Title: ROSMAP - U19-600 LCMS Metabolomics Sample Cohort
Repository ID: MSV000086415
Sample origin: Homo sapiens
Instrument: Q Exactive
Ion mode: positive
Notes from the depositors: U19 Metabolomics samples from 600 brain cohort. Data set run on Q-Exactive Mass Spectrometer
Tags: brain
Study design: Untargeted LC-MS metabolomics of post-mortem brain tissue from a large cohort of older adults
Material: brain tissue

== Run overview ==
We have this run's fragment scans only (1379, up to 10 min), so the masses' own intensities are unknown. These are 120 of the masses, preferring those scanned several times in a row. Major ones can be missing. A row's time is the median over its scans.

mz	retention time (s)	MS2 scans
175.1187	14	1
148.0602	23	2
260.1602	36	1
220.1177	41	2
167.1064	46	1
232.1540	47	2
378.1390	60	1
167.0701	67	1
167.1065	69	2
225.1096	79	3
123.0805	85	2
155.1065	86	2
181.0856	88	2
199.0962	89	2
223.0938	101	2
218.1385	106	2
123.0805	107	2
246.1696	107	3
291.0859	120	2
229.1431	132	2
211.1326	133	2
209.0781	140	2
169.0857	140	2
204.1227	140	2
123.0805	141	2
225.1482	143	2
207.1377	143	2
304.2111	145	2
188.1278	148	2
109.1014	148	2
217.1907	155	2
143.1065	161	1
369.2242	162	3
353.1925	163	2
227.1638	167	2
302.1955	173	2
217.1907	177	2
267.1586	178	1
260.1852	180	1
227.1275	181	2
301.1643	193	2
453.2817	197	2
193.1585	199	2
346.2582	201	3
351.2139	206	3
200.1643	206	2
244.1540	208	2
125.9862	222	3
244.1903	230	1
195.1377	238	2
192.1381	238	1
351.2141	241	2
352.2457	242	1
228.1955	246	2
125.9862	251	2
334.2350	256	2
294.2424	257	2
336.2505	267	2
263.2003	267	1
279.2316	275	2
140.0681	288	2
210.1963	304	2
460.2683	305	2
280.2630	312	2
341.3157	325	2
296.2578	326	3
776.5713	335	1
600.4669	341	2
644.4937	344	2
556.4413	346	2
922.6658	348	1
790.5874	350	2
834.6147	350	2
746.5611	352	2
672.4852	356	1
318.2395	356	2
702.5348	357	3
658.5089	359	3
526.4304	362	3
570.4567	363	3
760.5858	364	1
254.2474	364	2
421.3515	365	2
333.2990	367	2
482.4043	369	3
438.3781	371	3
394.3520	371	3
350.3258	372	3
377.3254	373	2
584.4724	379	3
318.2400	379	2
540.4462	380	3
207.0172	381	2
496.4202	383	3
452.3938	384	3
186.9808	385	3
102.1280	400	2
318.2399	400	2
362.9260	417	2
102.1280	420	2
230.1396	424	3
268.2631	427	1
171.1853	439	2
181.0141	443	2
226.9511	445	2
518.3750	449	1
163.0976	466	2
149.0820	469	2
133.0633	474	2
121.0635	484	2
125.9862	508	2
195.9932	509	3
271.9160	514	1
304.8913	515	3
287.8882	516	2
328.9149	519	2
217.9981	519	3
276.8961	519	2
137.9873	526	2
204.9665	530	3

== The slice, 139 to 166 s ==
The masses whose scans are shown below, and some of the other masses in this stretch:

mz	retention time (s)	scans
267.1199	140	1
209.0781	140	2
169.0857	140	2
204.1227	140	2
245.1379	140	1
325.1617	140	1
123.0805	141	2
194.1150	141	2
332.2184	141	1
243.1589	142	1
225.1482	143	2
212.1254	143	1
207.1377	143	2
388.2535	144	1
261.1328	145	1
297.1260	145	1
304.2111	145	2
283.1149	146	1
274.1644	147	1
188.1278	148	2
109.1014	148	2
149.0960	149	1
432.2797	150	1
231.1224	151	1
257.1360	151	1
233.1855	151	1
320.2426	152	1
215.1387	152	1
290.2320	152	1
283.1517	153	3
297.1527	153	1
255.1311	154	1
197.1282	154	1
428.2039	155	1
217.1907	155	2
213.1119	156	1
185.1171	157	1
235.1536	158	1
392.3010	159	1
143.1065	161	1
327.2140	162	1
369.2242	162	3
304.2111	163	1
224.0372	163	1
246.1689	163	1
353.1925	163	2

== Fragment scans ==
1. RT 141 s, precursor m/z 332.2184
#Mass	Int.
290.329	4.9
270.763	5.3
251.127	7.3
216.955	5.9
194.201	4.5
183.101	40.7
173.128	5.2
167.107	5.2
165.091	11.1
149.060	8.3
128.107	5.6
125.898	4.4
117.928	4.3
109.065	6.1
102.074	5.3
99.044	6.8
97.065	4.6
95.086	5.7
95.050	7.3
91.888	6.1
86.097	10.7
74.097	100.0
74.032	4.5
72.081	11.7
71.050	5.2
Likely formula C15H29N3O5 ([M+H]+, ion C15H30N3O5+). This scan alone may not settle the call.
Peak formulas, by exact mass:
- 71.050 = C4H7O+
- 72.081 = C4H10N+
- 74.097 = C4H12N+
- 86.097 = C5H12N+
- 95.050 = C6H7O+
- 95.086 = C7H11+
- 97.065 = C6H9O+
- 99.044 = C5H7O2+
- 109.065 = C7H9O+
- 128.107 = C7H14NO+
- 149.060 = C9H9O2+
- 165.091 = C10H13O2+
- 167.107 = C10H15O2+ (loss of C5H15N3O3)
- 173.128 = C8H17N2O2+ (loss of C7H13NO3)
- 183.101 = C10H15O3+ (loss of C5H15N3O2)

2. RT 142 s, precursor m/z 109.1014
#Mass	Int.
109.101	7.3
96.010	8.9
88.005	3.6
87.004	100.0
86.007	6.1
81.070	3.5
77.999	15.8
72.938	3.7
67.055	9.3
Composition C8H13+; not identified further. This scan alone may not settle the call. Much of the strong signal is not assigned to this ion.

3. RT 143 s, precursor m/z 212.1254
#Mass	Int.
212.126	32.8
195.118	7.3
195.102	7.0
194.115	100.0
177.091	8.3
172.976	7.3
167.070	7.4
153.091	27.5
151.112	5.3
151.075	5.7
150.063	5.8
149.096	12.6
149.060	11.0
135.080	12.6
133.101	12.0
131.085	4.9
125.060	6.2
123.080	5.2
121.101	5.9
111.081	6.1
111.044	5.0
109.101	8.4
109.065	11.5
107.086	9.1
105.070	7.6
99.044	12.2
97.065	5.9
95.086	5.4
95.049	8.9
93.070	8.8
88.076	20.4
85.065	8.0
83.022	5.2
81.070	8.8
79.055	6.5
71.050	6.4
Mass differences fit H2O to 194.115. Small ions: 88.076 C4H10NO+, 85.065 C5H9O+. Candidate ion formulas, none certain: C9H19NNaO3+, score 0.43.

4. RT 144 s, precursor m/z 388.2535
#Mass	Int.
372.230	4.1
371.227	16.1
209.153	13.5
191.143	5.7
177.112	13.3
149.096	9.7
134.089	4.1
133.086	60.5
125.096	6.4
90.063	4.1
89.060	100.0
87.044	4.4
Likely Octaethylene glycol, OCCOCCOCCOCCOCCOCCOCCOCCO (C16H34O9, [M+NH4]+).
Peak formulas, by exact mass:
- 87.044 = C4H7O2+
- 89.060 = C4H9O2+ from *CCOCCO
- 125.096 = C8H13O+
- 133.086 = C6H13O3+ from *CCOCCOCCO
- 149.096 = C10H13O+
- 177.112 = C8H17O4+ from *CCOCCOCCOCCO
- 191.143 = C13H19O+
- 209.153 = C13H21O2+
- 371.227 = C16H35O9+ (loss of NH3)
Chance of each structure for C16H34O9 [M+NH4]+:
- Octaethylene glycol, OCCOCCOCCOCCOCCOCCOCCOCCO (88%)
- not listed (12%)

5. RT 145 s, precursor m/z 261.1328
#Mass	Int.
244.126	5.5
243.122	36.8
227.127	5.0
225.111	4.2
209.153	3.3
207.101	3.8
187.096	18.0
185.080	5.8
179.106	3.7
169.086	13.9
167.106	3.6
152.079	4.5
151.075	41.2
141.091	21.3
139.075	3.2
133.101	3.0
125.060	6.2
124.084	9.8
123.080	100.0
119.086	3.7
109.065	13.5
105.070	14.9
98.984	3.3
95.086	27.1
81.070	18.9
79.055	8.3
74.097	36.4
Likely formula C12H20O6 ([M+H]+, ion C12H21O6+).
Peak formulas, by exact mass:
- 79.055 = C6H7+ (loss of C6H14O6)
- 81.070 = C6H9+ (loss of C6H12O6)
- 95.086 = C7H11+ (loss of C5H10O6)
- 105.070 = C8H9+
- 109.065 = C7H9O+ (loss of C5H12O5)
- 123.080 = C8H11O+ (loss of C4H10O5)
- 125.060 = C7H9O2+ (loss of C5H12O4)
- 141.091 = C8H13O2+ (loss of C4H8O4)
- 151.075 = C9H11O2+
- 169.086 = C9H13O3+ (loss of C3H8O3)
- 185.080 = C9H13O4+ (loss of C3H8O2)
- 187.096 = C9H15O4+ (loss of C3H6O2)
- 225.111 = C12H17O4+ (loss of 2 H2O)
- 243.122 = C12H19O5+ (loss of H2O)

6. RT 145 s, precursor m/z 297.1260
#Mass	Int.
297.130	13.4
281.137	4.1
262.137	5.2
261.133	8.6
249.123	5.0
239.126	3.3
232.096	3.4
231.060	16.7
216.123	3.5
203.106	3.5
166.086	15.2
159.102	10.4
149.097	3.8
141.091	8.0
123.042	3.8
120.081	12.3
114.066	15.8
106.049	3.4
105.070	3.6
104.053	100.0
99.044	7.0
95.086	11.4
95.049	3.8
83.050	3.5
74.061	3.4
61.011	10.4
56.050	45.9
[M+H]+ of C14H20N2O3S; probably H-Met-Phe-OH, CSCCC(N)C(=O)NC(Cc1ccccc1)C(=O)O or a near isomer.
Peak formulas, by exact mass:
- 56.050 = C3H6N+
- 61.011 = C2H5S+
- 95.086 = C7H11+
- 99.044 = C5H7O2+ (loss of C9H14N2OS)
- 104.053 = C4H10NS+ (loss of C10H11NO3)
- 120.081 = C8H10N+ (loss of C6H11NO3S)
- 141.091 = C8H13O2+ (loss of C6H8N2OS)
- 159.102 = C8H15O3+ (loss of C6H6N2S)
- 166.086 = C9H12NO2+ (loss of C5H9NOS)
- 231.060 = C12H11N2OS+
- 249.123 = C13H17N2O3+ (loss of CH4S)
- 297.130 = precursor

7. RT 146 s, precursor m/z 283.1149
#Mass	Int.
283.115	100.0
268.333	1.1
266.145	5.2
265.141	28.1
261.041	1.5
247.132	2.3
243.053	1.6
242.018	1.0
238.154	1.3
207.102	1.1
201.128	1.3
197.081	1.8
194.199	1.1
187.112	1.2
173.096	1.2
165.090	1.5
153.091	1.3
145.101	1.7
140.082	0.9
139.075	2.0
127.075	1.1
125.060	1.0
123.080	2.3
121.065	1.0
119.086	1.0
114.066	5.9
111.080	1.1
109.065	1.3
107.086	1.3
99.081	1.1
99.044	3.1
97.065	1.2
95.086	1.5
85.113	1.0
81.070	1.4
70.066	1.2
Comes out with scan 5, and the two masses fit one molecule, C12H20O6, as [M+H]+ there and [M+Na]+ here. So this ion is probably C12H20NaO6+.

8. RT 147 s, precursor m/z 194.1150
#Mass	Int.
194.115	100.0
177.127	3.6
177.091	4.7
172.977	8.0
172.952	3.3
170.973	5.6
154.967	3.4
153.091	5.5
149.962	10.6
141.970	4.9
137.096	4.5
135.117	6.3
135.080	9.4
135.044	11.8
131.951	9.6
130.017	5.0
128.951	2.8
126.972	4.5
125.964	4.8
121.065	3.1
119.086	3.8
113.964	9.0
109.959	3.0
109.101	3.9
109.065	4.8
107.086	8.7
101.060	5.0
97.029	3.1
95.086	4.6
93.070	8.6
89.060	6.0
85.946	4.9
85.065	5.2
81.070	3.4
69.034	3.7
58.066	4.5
Small ions: 109.101 C8H13+, 101.060 C5H9O2+, 95.086 C7H11+, 89.060 C4H9O2+, 85.065 C5H9O+, 81.070 C6H9+, 69.034 C4H5O+. Possible markers: 89.060 (polyethylene glycol unit).

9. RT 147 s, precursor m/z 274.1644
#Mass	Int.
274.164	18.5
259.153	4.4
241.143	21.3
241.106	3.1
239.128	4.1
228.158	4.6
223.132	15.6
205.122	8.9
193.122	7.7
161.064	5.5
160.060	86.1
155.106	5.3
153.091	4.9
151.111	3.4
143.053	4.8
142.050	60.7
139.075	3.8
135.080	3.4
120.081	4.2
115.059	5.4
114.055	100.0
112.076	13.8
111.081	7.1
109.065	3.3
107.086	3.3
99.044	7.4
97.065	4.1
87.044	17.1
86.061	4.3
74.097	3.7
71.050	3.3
Likely formula C13H23NO5 ([M+H]+, ion C13H24NO5+). Class: Carboxylic acids and derivatives.
Peak formulas, by exact mass:
- 86.061 = C4H8NO+ (loss of C9H16O4)
- 87.044 = C4H7O2+ (loss of C9H17NO3)
- 97.065 = C6H9O+ (loss of C7H15NO4)
- 99.044 = C5H7O2+ (loss of C8H17NO3)
- 111.081 = C7H11O+ (loss of C6H13NO4)
- 112.076 = C6H10NO+ (loss of C7H14O4)
- 114.055 = C5H8NO2+ (loss of C8H16O3)
- 120.081 = C8H10N+
- 142.050 = C6H8NO3+ (loss of C7H16O2)
- 153.091 = C9H13O2+ (loss of C4H11NO3)
- 155.106 = C9H15O2+ (loss of C4H9NO3)
- 160.060 = C6H10NO4+ (loss of C7H14O)
- 193.122 = C12H17O2+
- 239.128 = C13H19O4+ (loss of H2O + NH3)
- 274.164 = precursor

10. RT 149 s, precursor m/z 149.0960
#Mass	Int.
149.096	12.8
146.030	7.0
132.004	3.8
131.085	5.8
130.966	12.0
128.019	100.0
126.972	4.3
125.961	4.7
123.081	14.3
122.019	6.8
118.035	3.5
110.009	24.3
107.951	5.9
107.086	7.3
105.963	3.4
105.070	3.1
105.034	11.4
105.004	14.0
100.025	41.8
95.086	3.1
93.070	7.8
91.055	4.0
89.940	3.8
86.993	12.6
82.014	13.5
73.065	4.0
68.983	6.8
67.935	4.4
Ion formula probably C10H13O+. Much of the strong signal is not assigned to this ion.

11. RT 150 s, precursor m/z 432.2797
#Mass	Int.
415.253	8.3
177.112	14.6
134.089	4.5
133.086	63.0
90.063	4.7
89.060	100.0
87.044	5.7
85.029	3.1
Likely Nonaethylene glycol, OCCOCCOCCOCCOCCOCCOCCOCCOCCO (C18H38O10, [M+NH4]+).
Peak formulas, by exact mass:
- 87.044 = C4H7O2+
- 89.060 = C4H9O2+ from *CCOCCO
- 133.086 = C6H13O3+ from *CCOCCOCCO
- 177.112 = C8H17O4+ from *CCOCCOCCOCCO
Chance of each structure for C18H38O10 [M+NH4]+:
- Nonaethylene glycol, OCCOCCOCCOCCOCCOCCOCCOCCOCCO (87%)
- not listed (13%)

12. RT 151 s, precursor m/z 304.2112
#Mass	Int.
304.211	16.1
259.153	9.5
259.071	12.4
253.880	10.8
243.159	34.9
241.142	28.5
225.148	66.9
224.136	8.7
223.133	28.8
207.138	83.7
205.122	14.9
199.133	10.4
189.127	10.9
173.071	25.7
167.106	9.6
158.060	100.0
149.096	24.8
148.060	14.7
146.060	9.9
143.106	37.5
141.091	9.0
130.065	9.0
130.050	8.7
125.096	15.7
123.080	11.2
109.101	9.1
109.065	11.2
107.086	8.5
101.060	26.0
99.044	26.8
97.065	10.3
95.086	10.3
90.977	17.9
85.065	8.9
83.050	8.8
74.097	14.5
Likely formula C15H26O5 ([M+NH4]+, ion C15H30NO5+).
Peak formulas, by exact mass:
- 83.050 = C5H7O+
- 85.065 = C5H9O+
- 95.086 = C7H11+
- 97.065 = C6H9O+
- 99.044 = C5H7O2+
- 101.060 = C5H9O2+
- 107.086 = C8H11+
- 109.065 = C7H9O+
- 109.101 = C8H13+ (loss of C7H17NO5)
- 123.080 = C8H11O+
- 125.096 = C8H13O+ (loss of C7H17NO4)
- 141.091 = C8H13O2+ (loss of C7H17NO3)
- 143.106 = C8H15O2+ (loss of C7H15NO3)
- 149.096 = C10H13O+
- 167.106 = C10H15O2+
- 189.127 = C13H17O+
- 199.133 = C11H19O3+ (loss of C4H11NO2)
- 205.122 = C13H17O2+
- 207.138 = C13H19O2+
- 223.133 = C13H19O3+
- 225.148 = C13H21O3+
- 243.159 = C13H23O4+ (loss of C2H7NO)
- 259.153 = C13H23O5+ (loss of C2H7N)
- 304.211 = precursor

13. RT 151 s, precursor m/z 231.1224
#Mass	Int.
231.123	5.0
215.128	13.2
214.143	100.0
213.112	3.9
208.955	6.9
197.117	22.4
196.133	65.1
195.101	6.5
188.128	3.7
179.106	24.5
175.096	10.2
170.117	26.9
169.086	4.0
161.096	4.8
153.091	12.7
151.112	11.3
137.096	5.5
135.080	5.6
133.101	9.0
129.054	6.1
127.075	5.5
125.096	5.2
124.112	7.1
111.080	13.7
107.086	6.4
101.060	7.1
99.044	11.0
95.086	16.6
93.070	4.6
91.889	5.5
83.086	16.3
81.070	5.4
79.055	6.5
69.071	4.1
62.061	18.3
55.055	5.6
Composition C11H19O5+; not identified further. This scan alone may not settle the call. Much of the strong signal is not assigned to this ion.

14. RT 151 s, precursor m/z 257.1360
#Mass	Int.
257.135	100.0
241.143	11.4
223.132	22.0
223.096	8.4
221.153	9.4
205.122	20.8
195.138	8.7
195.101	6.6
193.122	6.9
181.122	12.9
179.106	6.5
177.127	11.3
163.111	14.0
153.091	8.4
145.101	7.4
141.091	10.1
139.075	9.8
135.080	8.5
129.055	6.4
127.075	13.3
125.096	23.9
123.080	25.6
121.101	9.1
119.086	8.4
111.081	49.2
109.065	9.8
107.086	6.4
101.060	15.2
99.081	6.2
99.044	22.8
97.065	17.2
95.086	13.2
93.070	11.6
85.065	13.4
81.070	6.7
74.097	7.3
Small ions: 121.101 C9H13+, 119.086 C9H11+, 107.086 C8H11+, 101.060 C5H9O2+, 99.081 C6H11O+, 95.086 C7H11+, 93.070 C7H9+, 85.065 C5H9O+, 81.070 C6H9+, 74.097 C4H12N+.

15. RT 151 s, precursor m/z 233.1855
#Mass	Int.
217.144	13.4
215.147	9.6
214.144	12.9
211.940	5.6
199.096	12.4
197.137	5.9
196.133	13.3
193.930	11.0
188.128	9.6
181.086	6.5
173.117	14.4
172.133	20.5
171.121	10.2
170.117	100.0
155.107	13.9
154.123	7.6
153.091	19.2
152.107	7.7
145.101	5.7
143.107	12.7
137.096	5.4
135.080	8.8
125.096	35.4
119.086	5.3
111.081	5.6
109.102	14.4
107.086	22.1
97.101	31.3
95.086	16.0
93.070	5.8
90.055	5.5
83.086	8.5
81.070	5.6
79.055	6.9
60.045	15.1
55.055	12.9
Ion formula probably C11H25N2O3+.
Peak formulas, by exact mass:
- 55.055 = C4H7+ (loss of C7H18N2O3)
- 60.045 = C2H6NO+ (loss of C9H19NO2)
- 79.055 = C6H7+
- 81.070 = C6H9+
- 83.086 = C6H11+ (loss of C5H14N2O3)
- 90.055 = C3H8NO2+ (loss of C8H17NO)
- 93.070 = C7H9+
- 95.086 = C7H11+
- 97.101 = C7H13+ (loss of C4H12N2O3)
- 107.086 = C8H11+
- 109.102 = C8H13+
- 111.081 = C7H11O+
- 119.086 = C9H11+
- 125.096 = C8H13O+
- 137.096 = C9H13O+
- 143.107 = C8H15O2+ (loss of C3H10N2O)
- 152.107 = C9H14NO+
- 154.123 = C9H16NO+
- 155.107 = C9H15O2+
- 170.117 = C9H16NO2+
- 172.133 = C9H18NO2+ (loss of C2H7NO)
- 173.117 = C9H17O3+ (loss of C2H8N2)
- 188.128 = C9H18NO3+ (loss of C2H7N)
Chance of each structure for C11H21NO3 [M+NH4]+:
- CN(C)C(=O)CCCCCCCC(=O)O (in silico) (8%)
- ethyl 9-amino-9-oxononanoate, CCOC(=O)CCCCCCCC(N)=O (7%)
- not listed (85%)

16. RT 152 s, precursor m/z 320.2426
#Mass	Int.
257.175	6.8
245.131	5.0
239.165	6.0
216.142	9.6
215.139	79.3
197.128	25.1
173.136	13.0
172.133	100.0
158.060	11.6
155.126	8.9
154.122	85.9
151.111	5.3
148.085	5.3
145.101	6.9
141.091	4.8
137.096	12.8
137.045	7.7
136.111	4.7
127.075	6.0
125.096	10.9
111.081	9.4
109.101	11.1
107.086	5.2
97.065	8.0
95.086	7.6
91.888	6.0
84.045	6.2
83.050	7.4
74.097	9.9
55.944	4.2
Ion formula probably C16H34NO5+. This scan alone may not settle the call.
Peak formulas, by exact mass:
- 83.050 = C5H7O+
- 95.086 = C7H11+
- 97.065 = C6H9O+
- 107.086 = C8H11+
- 109.101 = C8H13+
- 111.081 = C7H11O+
- 125.096 = C8H13O+
- 127.075 = C7H11O2+
- 137.045 = C4H9O5+ (loss of C12H25N)
- 137.096 = C9H13O+
- 141.091 = C8H13O2+
- 145.101 = C11H13+
- 151.111 = C10H15O+
- 154.122 = C9H16NO+
- 172.133 = C9H18NO2+ (loss of C7H16O3)
- 239.165 = C14H23O3+
- 257.175 = C14H25O4+

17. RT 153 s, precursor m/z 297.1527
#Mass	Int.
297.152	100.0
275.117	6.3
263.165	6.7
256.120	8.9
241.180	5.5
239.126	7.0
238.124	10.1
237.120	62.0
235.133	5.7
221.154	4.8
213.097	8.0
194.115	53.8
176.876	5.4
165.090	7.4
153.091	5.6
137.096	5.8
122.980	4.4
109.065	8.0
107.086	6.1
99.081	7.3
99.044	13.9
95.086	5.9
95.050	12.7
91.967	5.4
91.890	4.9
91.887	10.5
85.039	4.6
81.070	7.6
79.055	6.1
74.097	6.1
Mass differences fit H2S to 263.165. Small ions: 137.096 C9H13O+, 109.065 C7H9O+, 107.086 C8H11+, 99.081 C6H11O+, 99.044 C5H7O2+, 95.086 C7H11+, 95.050 C6H7O+, 81.070 C6H9+, 79.055 C6H7+, 74.097 C4H12N+.

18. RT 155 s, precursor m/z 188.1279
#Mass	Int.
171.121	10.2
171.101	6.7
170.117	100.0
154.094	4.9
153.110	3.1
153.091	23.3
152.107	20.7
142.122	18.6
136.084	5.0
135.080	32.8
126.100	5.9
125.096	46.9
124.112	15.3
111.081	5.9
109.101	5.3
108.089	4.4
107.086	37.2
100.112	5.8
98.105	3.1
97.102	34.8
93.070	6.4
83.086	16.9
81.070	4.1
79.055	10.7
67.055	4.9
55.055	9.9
[M+H]+ of C9H17NO3; best candidate, uncertain: 9-amino-9-oxononanoic acid, NC(=O)CCCCCCCC(=O)O.
Peak formulas, by exact mass:
- 55.055 = C4H7+ (loss of C5H11NO3)
- 67.055 = C5H7+ (loss of C4H11NO3)
- 79.055 = C6H7+
- 81.070 = C6H9+ (loss of C3H9NO3)
- 83.086 = C6H11+ (loss of C3H7NO3)
- 93.070 = C7H9+
- 97.102 = C7H13+ (loss of C2H5NO3)
- 100.112 = C6H14N+ (loss of C3H4O3)
- 107.086 = C8H11+
- 109.101 = C8H13+ (loss of CH5NO3)
- 111.081 = C7H11O+ (loss of C2H7NO2)
- 124.112 = C8H14N+ (loss of CH2O2 + H2O)
- 125.096 = C8H13O+ (loss of CH5NO2)
- 135.080 = C9H11O+ (loss of 2 H2O + NH3)
- 142.122 = C8H16NO+ (loss of CH2O2)
- 152.107 = C9H14NO+ (loss of 2 H2O)
- 153.091 = C9H13O2+ (loss of H2O + NH3)
- 170.117 = C9H16NO2+ (loss of H2O)
- 171.101 = C9H15O3+ (loss of NH3)
Chance of each structure for C9H17NO3 [M+H]+:
- 9-amino-9-oxononanoic acid, NC(=O)CCCCCCCC(=O)O (52%)
- 8-amino-7-oxononanoic acid, CC(N)C(=O)CCCCCC(=O)O (7%)
- 8-amino-2-methyl-8-oxooctanoic acid, CC(CCCCCC(N)=O)C(=O)O (5%)
- not listed (36%)

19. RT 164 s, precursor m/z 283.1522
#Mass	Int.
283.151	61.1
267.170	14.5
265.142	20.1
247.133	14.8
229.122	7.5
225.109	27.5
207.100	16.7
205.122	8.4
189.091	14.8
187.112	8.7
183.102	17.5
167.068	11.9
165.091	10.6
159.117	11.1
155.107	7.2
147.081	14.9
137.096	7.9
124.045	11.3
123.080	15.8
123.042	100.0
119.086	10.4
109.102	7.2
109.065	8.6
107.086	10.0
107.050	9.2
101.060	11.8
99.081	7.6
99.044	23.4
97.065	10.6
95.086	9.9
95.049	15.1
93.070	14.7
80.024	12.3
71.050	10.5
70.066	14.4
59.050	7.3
Mass differences fit H2O to 265.142. Small ions: 165.091 C10H13O2+, 159.117 C12H15+, 155.107 C9H15O2+, 137.096 C9H13O+, 123.080 C8H11O+, 119.086 C9H11+, 109.102 C8H13+, 107.086 C8H11+, 101.060 C5H9O2+, 99.081 C6H11O+, 99.044 C5H7O2+, 97.065 C6H9O+, 95.086 C7H11+, 93.070 C7H9+.

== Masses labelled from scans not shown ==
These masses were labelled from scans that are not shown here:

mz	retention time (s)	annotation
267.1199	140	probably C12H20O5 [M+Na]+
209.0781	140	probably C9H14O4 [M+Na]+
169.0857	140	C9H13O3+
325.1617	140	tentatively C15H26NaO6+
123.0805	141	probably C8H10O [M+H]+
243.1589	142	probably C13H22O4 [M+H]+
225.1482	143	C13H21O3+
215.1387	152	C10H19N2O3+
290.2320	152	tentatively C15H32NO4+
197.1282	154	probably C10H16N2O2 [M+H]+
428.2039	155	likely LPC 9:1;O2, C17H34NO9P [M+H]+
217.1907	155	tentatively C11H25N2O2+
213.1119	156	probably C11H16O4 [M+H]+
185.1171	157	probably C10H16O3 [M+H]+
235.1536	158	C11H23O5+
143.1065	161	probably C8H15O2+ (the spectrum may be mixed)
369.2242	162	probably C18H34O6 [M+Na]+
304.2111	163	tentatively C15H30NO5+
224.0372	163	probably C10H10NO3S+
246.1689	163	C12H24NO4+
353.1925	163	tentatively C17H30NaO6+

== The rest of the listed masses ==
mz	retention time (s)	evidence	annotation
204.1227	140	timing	probably [M+NH4]+ of the molecule that gives 209.0781 (C9H14O4)
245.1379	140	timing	probably [M+H]+ of the molecule that gives 267.1199 (C12H20O5)
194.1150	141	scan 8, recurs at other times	unassigned (perhaps background, or a peak's tail)
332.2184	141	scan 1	probably C15H29N3O5 [M+H]+
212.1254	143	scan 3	unassigned
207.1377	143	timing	probably [M+H-2H2O]+ of the molecule that gives 243.1589 (C13H22O4)
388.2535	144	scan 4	likely Octaethylene glycol, C16H34O9 [M+NH4]+, usually a lab contaminant
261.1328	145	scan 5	probably C12H20O6 [M+H]+
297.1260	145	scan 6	likely H-Met-Phe-OH or an isomer, C14H20N2O3S [M+H]+
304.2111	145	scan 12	probably C15H26O5 [M+NH4]+
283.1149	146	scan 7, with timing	probably [M+Na]+ of the molecule that gives 261.1328 (C12H20O6)
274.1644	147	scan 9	probably C13H23NO5 [M+H]+
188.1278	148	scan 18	tentatively 9-amino-9-oxononanoic acid, C9H17NO3 [M+H]+
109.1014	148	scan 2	probably C8H13+ (the spectrum may be mixed)
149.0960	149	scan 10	tentatively C10H13O+ (the spectrum may be mixed)
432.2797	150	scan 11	likely Nonaethylene glycol, C18H38O10 [M+NH4]+, usually a lab contaminant
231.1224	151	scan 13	probably C11H19O5+ (the spectrum may be mixed)
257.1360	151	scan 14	unassigned
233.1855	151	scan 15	tentatively C11H25N2O3+
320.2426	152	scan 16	tentatively C16H34NO5+
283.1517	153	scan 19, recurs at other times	unassigned (perhaps background, or a peak's tail)
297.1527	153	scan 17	unassigned
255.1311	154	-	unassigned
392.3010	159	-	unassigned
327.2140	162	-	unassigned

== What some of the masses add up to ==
- At 140 s, 2 masses probably come from one molecule, C12H20O5: 267.1199 [M+Na]+ and 245.1379 [M+H]+.
- At 140 s, 2 masses probably come from one molecule, C9H14O4: 209.0781 [M+Na]+ and 204.1227 [M+NH4]+.
- At 142 s, 2 masses probably come from one molecule, C13H22O4: 243.1589 [M+H]+ and 207.1377 [M+H-2H2O]+.
- At 145 s, 2 masses probably come from one molecule, C12H20O6: 261.1328 [M+H]+ and 283.1149 [M+Na]+.